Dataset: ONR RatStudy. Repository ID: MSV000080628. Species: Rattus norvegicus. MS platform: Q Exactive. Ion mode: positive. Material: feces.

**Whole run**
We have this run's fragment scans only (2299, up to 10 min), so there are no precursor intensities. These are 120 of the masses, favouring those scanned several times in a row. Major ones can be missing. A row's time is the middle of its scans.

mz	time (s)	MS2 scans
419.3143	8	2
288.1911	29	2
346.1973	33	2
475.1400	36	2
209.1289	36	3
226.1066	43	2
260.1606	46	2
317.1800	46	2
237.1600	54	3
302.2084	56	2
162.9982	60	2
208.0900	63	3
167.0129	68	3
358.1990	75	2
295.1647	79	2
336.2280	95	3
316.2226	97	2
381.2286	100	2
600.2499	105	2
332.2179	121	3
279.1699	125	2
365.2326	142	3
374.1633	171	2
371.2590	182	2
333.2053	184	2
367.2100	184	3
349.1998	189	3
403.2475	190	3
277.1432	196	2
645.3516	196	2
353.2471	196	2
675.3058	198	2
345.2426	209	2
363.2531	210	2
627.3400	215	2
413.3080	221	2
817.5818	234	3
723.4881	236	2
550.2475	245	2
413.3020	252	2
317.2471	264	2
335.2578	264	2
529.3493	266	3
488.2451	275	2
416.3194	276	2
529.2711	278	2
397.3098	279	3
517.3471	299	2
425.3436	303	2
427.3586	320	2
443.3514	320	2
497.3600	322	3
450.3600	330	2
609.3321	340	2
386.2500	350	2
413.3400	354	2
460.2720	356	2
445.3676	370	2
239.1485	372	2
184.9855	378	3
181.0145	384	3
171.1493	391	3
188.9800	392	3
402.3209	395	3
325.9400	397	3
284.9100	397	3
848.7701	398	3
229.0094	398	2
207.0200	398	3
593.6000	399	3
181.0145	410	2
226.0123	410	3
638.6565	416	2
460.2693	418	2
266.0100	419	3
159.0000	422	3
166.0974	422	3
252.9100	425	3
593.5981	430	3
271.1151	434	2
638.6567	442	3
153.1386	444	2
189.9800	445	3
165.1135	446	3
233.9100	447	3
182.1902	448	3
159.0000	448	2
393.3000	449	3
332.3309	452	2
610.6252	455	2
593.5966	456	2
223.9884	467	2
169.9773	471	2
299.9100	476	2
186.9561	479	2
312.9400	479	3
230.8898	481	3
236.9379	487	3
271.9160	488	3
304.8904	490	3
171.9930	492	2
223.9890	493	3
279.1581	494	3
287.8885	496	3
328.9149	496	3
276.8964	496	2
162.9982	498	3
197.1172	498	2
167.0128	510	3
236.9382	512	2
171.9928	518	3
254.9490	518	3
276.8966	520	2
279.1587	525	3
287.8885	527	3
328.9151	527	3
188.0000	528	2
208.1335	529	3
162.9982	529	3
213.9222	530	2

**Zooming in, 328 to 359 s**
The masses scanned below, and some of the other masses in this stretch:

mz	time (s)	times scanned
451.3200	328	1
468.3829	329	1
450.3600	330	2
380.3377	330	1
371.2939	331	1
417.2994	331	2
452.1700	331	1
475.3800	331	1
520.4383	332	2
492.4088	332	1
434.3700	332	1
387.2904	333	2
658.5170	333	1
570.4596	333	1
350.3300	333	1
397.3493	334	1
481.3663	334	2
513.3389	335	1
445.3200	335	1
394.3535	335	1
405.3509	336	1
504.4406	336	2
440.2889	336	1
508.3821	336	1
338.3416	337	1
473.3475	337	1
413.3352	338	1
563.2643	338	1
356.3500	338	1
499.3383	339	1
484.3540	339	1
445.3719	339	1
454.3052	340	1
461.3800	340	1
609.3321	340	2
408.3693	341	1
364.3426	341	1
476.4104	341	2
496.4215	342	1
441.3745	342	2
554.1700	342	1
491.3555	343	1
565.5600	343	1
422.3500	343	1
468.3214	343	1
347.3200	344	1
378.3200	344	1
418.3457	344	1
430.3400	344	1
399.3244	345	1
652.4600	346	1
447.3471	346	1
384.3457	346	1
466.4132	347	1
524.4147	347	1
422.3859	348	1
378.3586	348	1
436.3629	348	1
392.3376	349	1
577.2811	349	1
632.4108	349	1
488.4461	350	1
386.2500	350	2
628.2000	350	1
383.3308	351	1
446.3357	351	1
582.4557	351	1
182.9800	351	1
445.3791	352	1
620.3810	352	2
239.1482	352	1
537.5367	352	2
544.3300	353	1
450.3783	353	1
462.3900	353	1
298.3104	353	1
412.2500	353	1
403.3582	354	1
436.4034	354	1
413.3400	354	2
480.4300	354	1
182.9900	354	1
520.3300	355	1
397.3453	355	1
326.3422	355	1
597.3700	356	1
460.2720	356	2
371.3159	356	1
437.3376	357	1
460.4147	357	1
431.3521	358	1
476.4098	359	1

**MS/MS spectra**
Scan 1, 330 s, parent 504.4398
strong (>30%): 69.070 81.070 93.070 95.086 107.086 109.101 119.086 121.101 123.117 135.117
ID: C32H58NO3+; most likely C32H54O3 as [M+NH4]+. No structure assigned.
Peak assignments: 69.070 C5H9+; 81.070 C6H9+; 93.070 C7H9+; 95.086 C7H11+; 107.086 C8H11+; 109.101 C8H13+; 119.086 C9H11+; 121.101 C9H13+; 123.117 C9H15+; 135.117 C10H15+

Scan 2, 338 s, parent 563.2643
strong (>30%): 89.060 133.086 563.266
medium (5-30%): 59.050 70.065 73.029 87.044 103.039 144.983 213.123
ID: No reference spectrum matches. No confident formula. Low-mass fragments fit 103.039 C4H7O3+, 89.060 C4H9O2+, 87.044 C4H7O2+, 73.029 C3H5O2+, 70.065 C4H8N+, 59.050 C3H7O+. Possible markers: 89.060 (polyethylene glycol unit), 70.065 (proline immonium).

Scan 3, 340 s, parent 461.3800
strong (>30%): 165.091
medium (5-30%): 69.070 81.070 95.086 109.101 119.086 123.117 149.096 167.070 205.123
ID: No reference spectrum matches. No confident formula. Low-mass fragments fit 149.096 C10H13O+, 123.117 C9H15+, 119.086 C9H11+, 109.101 C8H13+, 95.086 C7H11+, 81.070 C6H9+, 69.070 C5H9+.

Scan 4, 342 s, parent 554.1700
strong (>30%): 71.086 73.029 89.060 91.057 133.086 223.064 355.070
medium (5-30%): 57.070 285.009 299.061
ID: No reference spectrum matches. No confident formula. Low-mass fragments fit 89.060 C4H9O2+, 73.029 C3H5O2+, 71.086 C5H11+, 57.070 C4H9+. Possible markers: 89.060 (polyethylene glycol unit).

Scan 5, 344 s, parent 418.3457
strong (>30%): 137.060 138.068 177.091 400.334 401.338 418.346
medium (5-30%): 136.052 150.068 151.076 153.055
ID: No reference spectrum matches. No confident formula. Losses from the precursor: H2O to 400.334.

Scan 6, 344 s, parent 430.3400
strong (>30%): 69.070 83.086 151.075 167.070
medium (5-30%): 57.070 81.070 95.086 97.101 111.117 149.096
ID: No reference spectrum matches. No confident formula. Low-mass fragments fit 111.117 C8H15+, 97.101 C7H13+, 95.086 C7H11+, 83.086 C6H11+, 81.070 C6H9+, 69.070 C5H9+, 57.070 C4H9+.

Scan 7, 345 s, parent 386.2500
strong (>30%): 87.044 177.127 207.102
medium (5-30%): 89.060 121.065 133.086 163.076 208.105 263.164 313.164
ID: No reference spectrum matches. No confident formula. Low-mass fragments fit 133.086 C6H13O3+, 89.060 C4H9O2+, 87.044 C4H7O2+.

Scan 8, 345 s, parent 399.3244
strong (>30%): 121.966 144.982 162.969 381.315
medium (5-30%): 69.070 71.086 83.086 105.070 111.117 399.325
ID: The ion is C27H43O2+. A better scan would help confirm this.
Peak assignments: 69.070 C5H9+; 71.086 C5H11+; 83.086 C6H11+; 105.070 C8H9+; 111.117 C8H15+; 381.315 C27H41O+; 399.325 precursor
Possible structures for C27H42O2 [M+H]+ (probability): CC(C)CCCC(C)C1CCC2C3C=CC4=CC(=O)C(O)CC4(C)C3CCC12C, p=0.08; CC(C)CCCC(C)C1CCC2C3CC(=O)C4CC(=O)C=CC4(C)C3CCC12C, p=0.06; CC(C)CCCC(C)C1CCC2C3C=CC4=CC(=O)CC(O)C4(C)C3CCC12C, p=0.06; CCCCCCCCC1CC2C3CCC(=O)C3(C)CCC2C2(C)CCC(=O)C=C12, p=0.03; other, p=0.77

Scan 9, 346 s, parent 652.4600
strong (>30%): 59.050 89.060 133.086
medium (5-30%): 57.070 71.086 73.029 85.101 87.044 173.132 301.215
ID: C40H62NO6+; most likely C40H58O6 as [M+NH4]+. No structure assigned. A better scan would help confirm this.
Peak assignments: 57.070 C4H9+; 59.050 C3H7O+; 71.086 C5H11+; 73.029 C3H5O2+; 85.101 C6H13+; 87.044 C4H7O2+; 173.132 C13H17+; 301.215 C20H29O2+

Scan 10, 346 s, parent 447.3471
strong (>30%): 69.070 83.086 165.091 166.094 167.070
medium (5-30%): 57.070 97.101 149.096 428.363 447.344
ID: Tentative composition C28H47O4+. Another ion of the same compound would help confirm this.
Peak assignments: 57.070 C4H9+; 69.070 C5H9+; 83.086 C6H11+; 97.101 C7H13+; 149.096 C10H13O+; 165.091 C10H13O2+; 167.070 C9H11O3+; 447.344 precursor

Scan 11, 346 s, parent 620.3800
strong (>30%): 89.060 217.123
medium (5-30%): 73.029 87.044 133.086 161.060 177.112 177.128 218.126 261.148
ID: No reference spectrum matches. Tentative formulas, best first: C34H54NO9+ 0.57. The first would be C34H50O9 as [M+NH4]+. Under C34H54NO9+: assigned ions: 261.148 C16H21O3+, 217.123 C14H17O2+, 177.128 C12H17O+, 161.060 C10H9O2+, 87.044 C4H7O2+, 73.029 C3H5O2+.

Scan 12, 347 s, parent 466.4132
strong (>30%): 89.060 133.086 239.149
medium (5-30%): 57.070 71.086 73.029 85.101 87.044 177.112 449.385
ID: Tentatively CCCCCCCCCCCCCCCOCCOCCOCCOCCOCCO or a related isomer (C25H52O6, [M+NH4]+). Class: Organooxygen compounds.
Peak assignments: 57.070 C4H9+; 71.086 C5H11+; 73.029 C3H5O2+; 85.101 C6H13+; 87.044 C4H7O2+; 239.149 C10H23O6+; 449.385 C25H53O6+

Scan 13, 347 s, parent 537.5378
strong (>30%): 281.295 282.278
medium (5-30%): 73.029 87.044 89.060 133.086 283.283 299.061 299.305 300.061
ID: Tentatively N-[2-(hexadecanoylamino)ethyl]hexadecanamide, CCCCCCCCCCCCCCCC(=O)NCCNC(=O)CCCCCCCCCCCCCCC or a related isomer (C34H68N2O2, [M+H]+).
Peak assignments: 73.029 C3H5O2+; 87.044 C4H7O2+; 281.295 C18H37N2+; 282.278 C18H36NO+; 299.305 C18H39N2O+

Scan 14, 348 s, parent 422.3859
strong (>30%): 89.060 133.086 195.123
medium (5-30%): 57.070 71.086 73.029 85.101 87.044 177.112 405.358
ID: Tentatively 2-[2-[2-(2-pentadecoxyethoxy)ethoxy]ethoxy]ethanol, CCCCCCCCCCCCCCCOCCOCCOCCOCCO or a related isomer (C23H48O5, [M+NH4]+). Class: Organooxygen compounds.
Peak assignments: 57.070 C4H9+; 71.086 C5H11+; 73.029 C3H5O2+; 85.101 C6H13+; 87.044 C4H7O2+; 195.123 C8H19O5+; 405.358 C23H49O5+

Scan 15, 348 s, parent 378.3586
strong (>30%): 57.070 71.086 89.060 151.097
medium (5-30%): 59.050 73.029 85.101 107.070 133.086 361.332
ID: Tentatively 2-[2-(2-pentadecoxyethoxy)ethoxy]ethanol, CCCCCCCCCCCCCCCOCCOCCOCCO or a related isomer (C21H44O4, [M+NH4]+). Class: Organooxygen compounds.
Peak assignments: 57.070 C4H9+; 59.050 C3H7O+; 71.086 C5H11+; 73.029 C3H5O2+; 85.101 C6H13+; 107.070 C4H11O3+; 151.097 C6H15O4+; 361.332 C21H45O4+

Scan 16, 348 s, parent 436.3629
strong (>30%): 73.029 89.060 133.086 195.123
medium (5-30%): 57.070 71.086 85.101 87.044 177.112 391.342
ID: C23H50NO6+; most likely C23H46O6 as [M+NH4]+. No structure assigned. Class: Carboxylic acids and derivatives.
Peak assignments: 57.070 C4H9+; 71.086 C5H11+; 73.029 C3H5O2+; 85.101 C6H13+; 87.044 C4H7O2+; 195.123 C8H19O5+; 391.342 C22H47O5+
Possible structures for C23H46O6 [M+NH4]+ (probability): CCCCCCCCCCCCCCOCCOCCOCCOCCOC=O (in silico), p=0.21; other, p=0.79

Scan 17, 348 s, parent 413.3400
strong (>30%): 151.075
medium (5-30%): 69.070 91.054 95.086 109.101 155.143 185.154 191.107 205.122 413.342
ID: Tentative composition C28H45O2+. Class: Prenol lipids.
Peak assignments: 69.070 C5H9+; 91.054 C7H7+; 95.086 C7H11+; 109.101 C8H13+; 151.075 C9H11O2+; 155.143 C10H19O+; 185.154 C11H21O2+; 191.107 C12H15O2+; 205.122 C13H17O2+; 413.342 precursor

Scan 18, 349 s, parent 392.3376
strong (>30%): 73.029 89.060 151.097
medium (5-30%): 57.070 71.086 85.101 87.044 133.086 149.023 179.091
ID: C21H46NO5+; most likely C21H42O5 as [M+NH4]+. No structure assigned.
Peak assignments: 57.070 C4H9+; 71.086 C5H11+; 73.029 C3H5O2+; 85.101 C6H13+; 87.044 C4H7O2+; 151.097 C6H15O4+; 179.091 C7H15O5+
Possible structures for C21H42O5 [M+NH4]+ (probability): CCCCCCCCCCCCCCOCCOCCOCCOC=O (in silico), p=0.19; other, p=0.81

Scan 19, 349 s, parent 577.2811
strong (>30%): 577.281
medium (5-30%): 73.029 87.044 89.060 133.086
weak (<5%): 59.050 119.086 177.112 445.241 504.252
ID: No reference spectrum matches. Tentative formulas, best first: C31H45O8S+ 0.15. Losses from the precursor: C5H8O4 to 445.241. Low-mass fragments fit 119.086 C9H11+, 89.060 C4H9O2+, 87.044 C4H7O2+, 73.029 C3H5O2+, 59.050 C3H7O+. Possible markers: 89.060 (polyethylene glycol unit).

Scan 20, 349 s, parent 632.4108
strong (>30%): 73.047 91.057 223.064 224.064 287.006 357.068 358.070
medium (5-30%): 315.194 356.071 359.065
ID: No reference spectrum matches. No confident formula.

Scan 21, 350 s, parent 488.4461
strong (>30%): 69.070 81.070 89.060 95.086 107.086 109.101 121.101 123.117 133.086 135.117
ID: C32H58NO2+; most likely C32H54O2 as [M+NH4]+. No structure assigned.
Peak assignments: 69.070 C5H9+; 81.070 C6H9+; 95.086 C7H11+; 107.086 C8H11+; 109.101 C8H13+; 121.101 C9H13+; 123.117 C9H15+; 135.117 C10H15+

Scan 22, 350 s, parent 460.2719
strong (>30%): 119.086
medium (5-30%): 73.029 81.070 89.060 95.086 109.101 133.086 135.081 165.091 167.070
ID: Tentative composition C27H34N5O2+. A better scan would help confirm this.
Peak assignments: 73.029 C3H5O2+; 81.070 C6H9+; 95.086 C7H11+; 109.101 C8H13+; 119.086 C9H11+; 135.081 C9H11O+; 165.091 C10H13O2+

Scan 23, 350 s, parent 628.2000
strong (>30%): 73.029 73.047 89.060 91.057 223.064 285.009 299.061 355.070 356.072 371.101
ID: Reads as siloxane background ion.

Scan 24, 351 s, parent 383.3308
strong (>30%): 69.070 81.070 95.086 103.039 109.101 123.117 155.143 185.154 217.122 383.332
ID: The ion is C27H43O+. Class: Steroids and steroid derivatives. A better scan would help confirm this.
Peak assignments: 69.070 C5H9+; 81.070 C6H9+; 95.086 C7H11+; 109.101 C8H13+; 123.117 C9H15+; 155.143 C10H19O+; 383.332 precursor
Possible structures for C27H42O [M+H]+ (probability): 3,5-cholestadien-7-one, CC(C)CCCC(C)C1CCC2C3C(=O)C=C4C=CCCC4(C)C3CCC12C, p=0.17; Cholest-4,6-Dien-3-One, CC(C)CCCC(C)C1CCC2C3C=CC4=CC(=O)CCC4(C)C3CCC12C, p=0.08; other, p=0.75

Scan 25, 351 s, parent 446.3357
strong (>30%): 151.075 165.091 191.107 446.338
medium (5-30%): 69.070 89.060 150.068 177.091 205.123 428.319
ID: Tentative composition C28H45O4+. The selected precursor is its M+1 isotope peak.

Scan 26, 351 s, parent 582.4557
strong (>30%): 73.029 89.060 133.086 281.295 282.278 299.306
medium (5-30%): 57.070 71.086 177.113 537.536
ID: Tentative composition C30H64NO9+.
Peak assignments: 57.070 C4H9+; 71.086 C5H11+; 73.029 C3H5O2+; 89.060 C4H9O2+; 133.086 C6H13O3+; 177.113 C8H17O4+; 282.278 C18H36NO+

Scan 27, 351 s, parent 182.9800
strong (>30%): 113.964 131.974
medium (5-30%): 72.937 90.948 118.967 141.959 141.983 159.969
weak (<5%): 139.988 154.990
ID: Reads as inorganic or metal-containing ion.

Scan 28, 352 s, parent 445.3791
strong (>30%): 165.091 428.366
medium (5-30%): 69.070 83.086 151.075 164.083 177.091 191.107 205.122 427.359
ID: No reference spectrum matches. No confident formula. Low-mass fragments fit 83.086 C6H11+, 69.070 C5H9+.

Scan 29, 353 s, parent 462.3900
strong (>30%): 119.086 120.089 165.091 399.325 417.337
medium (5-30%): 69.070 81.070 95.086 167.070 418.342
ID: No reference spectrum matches. No confident formula. Low-mass fragments fit 119.086 C9H11+, 95.086 C7H11+, 81.070 C6H9+, 69.070 C5H9+.

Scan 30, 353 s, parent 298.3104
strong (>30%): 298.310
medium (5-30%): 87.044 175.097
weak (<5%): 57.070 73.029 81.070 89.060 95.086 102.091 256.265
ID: C19H40NO+; most likely C19H39NO as [M+H]+. No structure assigned.

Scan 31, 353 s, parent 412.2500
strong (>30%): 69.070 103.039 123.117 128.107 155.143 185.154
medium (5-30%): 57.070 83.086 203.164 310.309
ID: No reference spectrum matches. Tentative formulas, best first: C25H34NO4+ 0.35; C22H38NO4S+ 0.17. Low-mass fragments fit 123.117 C9H15+, 103.039 C4H7O3+, 83.086 C6H11+, 69.070 C5H9+, 57.070 C4H9+.

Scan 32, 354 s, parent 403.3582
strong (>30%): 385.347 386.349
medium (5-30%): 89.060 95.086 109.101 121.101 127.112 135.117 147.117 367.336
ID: Tentative composition C27H47O2+.
Peak assignments: 95.086 C7H11+; 109.101 C8H13+; 121.101 C9H13+; 127.112 C8H15O+; 135.117 C10H15+; 147.117 C11H15+; 367.336 C27H43+; 385.347 C27H45O+
Possible structures for C27H46O2 [M+H]+ (probability): 7alpha-Hydroxycholesterol, CC(C)CCCC(C)C1CCC2C3C(O)C=C4CC(O)CCC4(C)C3CCC12C, p=0.27; CC(C)CCCC(C)C1CCC2(O)C3CC=C4CC(O)CCC4(C)C3CCC12C, p=0.13; 5Alpha-Cholestan-3Beta-Ol-6-One, CC(C)CCCC(C)C1CCC2C3CC(=O)C4CC(O)CCC4(C)C3CCC12C, p=0.08; CCCCCCCCC1CCC2C3CC(=O)C4CC(O)CCC4(C)C3CCC12C, p=0.05; 5a-hydroxy-6-ketocholestane, CC(C)CCCC(C)C1CCC2C3CC(=O)C4(O)CCCCC4(C)C3CCC12C, p=0.03; other, p=0.44

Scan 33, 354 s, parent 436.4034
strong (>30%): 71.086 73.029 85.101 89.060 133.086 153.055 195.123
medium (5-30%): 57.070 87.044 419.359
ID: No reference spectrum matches. No confident formula. Low-mass fragments fit 153.055 C8H9O3+, 89.060 C4H9O2+, 87.044 C4H7O2+, 85.101 C6H13+, 73.029 C3H5O2+, 71.086 C5H11+, 57.070 C4H9+. Possible markers: 89.060 (polyethylene glycol unit).

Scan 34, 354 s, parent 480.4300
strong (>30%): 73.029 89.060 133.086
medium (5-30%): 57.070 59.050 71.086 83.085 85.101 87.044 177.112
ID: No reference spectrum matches. No confident formula. Low-mass fragments fit 89.060 C4H9O2+, 87.044 C4H7O2+, 85.101 C6H13+, 83.085 C6H11+, 73.029 C3H5O2+, 71.086 C5H11+, 59.050 C3H7O+, 57.070 C4H9+. Possible markers: 89.060 (polyethylene glycol unit).

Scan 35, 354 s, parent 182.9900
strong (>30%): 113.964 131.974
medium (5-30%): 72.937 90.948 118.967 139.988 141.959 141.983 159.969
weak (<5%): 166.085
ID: Reads as inorganic or metal-containing ion.

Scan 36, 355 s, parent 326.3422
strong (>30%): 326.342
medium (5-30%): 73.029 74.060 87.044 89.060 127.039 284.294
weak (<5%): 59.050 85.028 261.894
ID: The ion is C21H44NO+. A better scan would help confirm this.

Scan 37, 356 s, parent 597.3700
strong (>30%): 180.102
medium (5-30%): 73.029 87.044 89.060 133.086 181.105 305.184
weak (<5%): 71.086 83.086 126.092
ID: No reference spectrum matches. Tentative formulas, best first: C38H49N2O4+ 0.09. Low-mass fragments fit 89.060 C4H9O2+, 87.044 C4H7O2+, 73.029 C3H5O2+. Possible markers: 89.060 (polyethylene glycol unit).

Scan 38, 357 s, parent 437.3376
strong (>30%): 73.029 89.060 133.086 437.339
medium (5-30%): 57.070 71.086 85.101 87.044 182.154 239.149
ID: Tentative composition C28H46NaO2+. Another ion of the same compound would help confirm this.
Peak assignments: 57.070 C4H9+; 71.086 C5H11+; 73.029 C3H5O2+; 85.101 C6H13+; 87.044 C4H7O2+; 437.339 precursor

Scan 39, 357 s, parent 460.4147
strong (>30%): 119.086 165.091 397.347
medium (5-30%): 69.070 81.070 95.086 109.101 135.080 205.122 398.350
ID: C30H54NO2+; most likely C30H50O2 as [M+NH4]+. No structure assigned.
Peak assignments: 69.070 C5H9+; 81.070 C6H9+; 95.086 C7H11+; 109.101 C8H13+; 119.086 C9H11+; 135.080 C9H11O+; 165.091 C10H13O2+; 205.122 C13H17O2+; 397.347 C28H45O+

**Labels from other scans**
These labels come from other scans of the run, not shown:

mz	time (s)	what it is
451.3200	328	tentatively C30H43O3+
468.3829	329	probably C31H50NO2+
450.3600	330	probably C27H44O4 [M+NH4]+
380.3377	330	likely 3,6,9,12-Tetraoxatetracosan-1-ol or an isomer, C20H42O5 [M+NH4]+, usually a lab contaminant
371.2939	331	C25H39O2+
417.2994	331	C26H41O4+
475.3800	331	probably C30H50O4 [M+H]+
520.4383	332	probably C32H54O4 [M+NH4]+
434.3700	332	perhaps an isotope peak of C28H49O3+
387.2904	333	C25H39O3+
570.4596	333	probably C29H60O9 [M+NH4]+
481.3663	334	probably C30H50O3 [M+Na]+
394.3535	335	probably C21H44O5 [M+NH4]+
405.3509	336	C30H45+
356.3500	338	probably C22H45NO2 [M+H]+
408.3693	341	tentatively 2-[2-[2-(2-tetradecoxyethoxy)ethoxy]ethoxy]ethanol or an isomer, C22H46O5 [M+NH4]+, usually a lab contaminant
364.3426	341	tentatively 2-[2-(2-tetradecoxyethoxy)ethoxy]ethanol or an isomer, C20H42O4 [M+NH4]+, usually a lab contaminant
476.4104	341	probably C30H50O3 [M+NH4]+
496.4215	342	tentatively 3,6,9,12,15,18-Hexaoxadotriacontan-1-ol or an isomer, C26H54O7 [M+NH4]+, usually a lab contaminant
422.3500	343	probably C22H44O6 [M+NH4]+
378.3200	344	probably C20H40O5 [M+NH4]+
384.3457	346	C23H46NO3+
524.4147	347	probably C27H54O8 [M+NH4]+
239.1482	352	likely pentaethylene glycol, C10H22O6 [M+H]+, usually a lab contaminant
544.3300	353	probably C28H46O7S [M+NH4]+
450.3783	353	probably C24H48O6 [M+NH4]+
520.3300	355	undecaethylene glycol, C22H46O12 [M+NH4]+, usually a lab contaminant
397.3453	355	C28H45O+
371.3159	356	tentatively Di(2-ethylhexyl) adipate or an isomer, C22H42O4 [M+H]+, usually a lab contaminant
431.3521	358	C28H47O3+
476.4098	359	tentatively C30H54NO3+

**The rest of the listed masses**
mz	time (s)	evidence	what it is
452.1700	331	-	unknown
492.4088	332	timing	probably [M+NH4]+ of the molecule that gives 475.3800 (C30H50O4)
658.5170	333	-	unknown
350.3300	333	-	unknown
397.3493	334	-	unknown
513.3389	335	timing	probably [M+K]+ of the molecule that gives 475.3800 (C30H50O4)
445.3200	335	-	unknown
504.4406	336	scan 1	probably C32H54O3 [M+NH4]+
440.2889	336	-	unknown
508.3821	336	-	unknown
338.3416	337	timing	probably [M+H-H2O]+ of the molecule that gives 356.3500 (C22H45NO2)
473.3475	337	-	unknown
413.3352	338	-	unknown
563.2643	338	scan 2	unknown
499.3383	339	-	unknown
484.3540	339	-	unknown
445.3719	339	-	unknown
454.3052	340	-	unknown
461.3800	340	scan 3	unknown
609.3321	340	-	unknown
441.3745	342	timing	probably [M+H-H2O]+ of the molecule that gives 476.4104 (C30H50O3)
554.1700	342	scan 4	unknown
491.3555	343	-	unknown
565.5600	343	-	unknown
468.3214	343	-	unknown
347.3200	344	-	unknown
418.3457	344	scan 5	unknown
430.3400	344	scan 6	unknown
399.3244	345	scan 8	probably C27H43O2+
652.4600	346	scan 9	probably C40H58O6 [M+NH4]+
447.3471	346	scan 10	tentatively C28H47O4+
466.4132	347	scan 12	tentatively CCCCCCCCCCCCCCCOCCOCCOCCOCCOCCO or an isomer, C25H52O6 [M+NH4]+, usually a lab contaminant
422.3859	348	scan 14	tentatively 2-[2-[2-(2-pentadecoxyethoxy)ethoxy]ethoxy]ethanol or an isomer, C23H48O5 [M+NH4]+, usually a lab contaminant
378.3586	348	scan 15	tentatively 2-[2-(2-pentadecoxyethoxy)ethoxy]ethanol or an isomer, C21H44O4 [M+NH4]+, usually a lab contaminant
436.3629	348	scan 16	probably C23H46O6 [M+NH4]+
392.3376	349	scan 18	probably C21H42O5 [M+NH4]+
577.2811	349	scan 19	unknown
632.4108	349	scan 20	unknown
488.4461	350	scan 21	probably C32H54O2 [M+NH4]+
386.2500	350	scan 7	unknown
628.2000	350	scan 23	probably a siloxane background ion
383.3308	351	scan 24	probably C27H43O+
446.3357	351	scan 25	perhaps an isotope peak of C28H45O4+
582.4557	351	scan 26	tentatively C30H64NO9+
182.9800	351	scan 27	probably an inorganic or metal-containing ion
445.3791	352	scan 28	unknown
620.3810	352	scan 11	unknown
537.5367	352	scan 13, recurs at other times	tentatively N-[2-(hexadecanoylamino)ethyl]hexadecanamide or an isomer, C34H68N2O2 [M+H]+, usually a lab contaminant (perhaps background, or a peak's tail)
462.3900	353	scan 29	unknown
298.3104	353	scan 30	probably C19H39NO [M+H]+
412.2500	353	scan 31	unknown
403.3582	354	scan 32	tentatively C27H47O2+
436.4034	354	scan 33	unknown
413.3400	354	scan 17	tentatively C28H45O2+
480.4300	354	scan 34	unknown
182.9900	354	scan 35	probably an inorganic or metal-containing ion
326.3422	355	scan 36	probably C21H44NO+
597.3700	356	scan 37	unknown
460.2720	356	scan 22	tentatively C27H34N5O2+
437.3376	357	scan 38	tentatively C28H46NaO2+
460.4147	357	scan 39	probably C30H50O2 [M+NH4]+

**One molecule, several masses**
- At 331 s, 3 masses probably come from one molecule, C30H50O4: 475.3800 [M+H]+, 492.4088 [M+NH4]+ and 513.3389 [M+K]+.
- At 338 s, 2 masses probably come from one molecule, C22H45NO2: 356.3500 [M+H]+ and 338.3416 [M+H-H2O]+.
- At 341 s, 2 masses probably come from one molecule, C30H50O3: 476.4104 [M+NH4]+ and 441.3745 [M+H-H2O]+.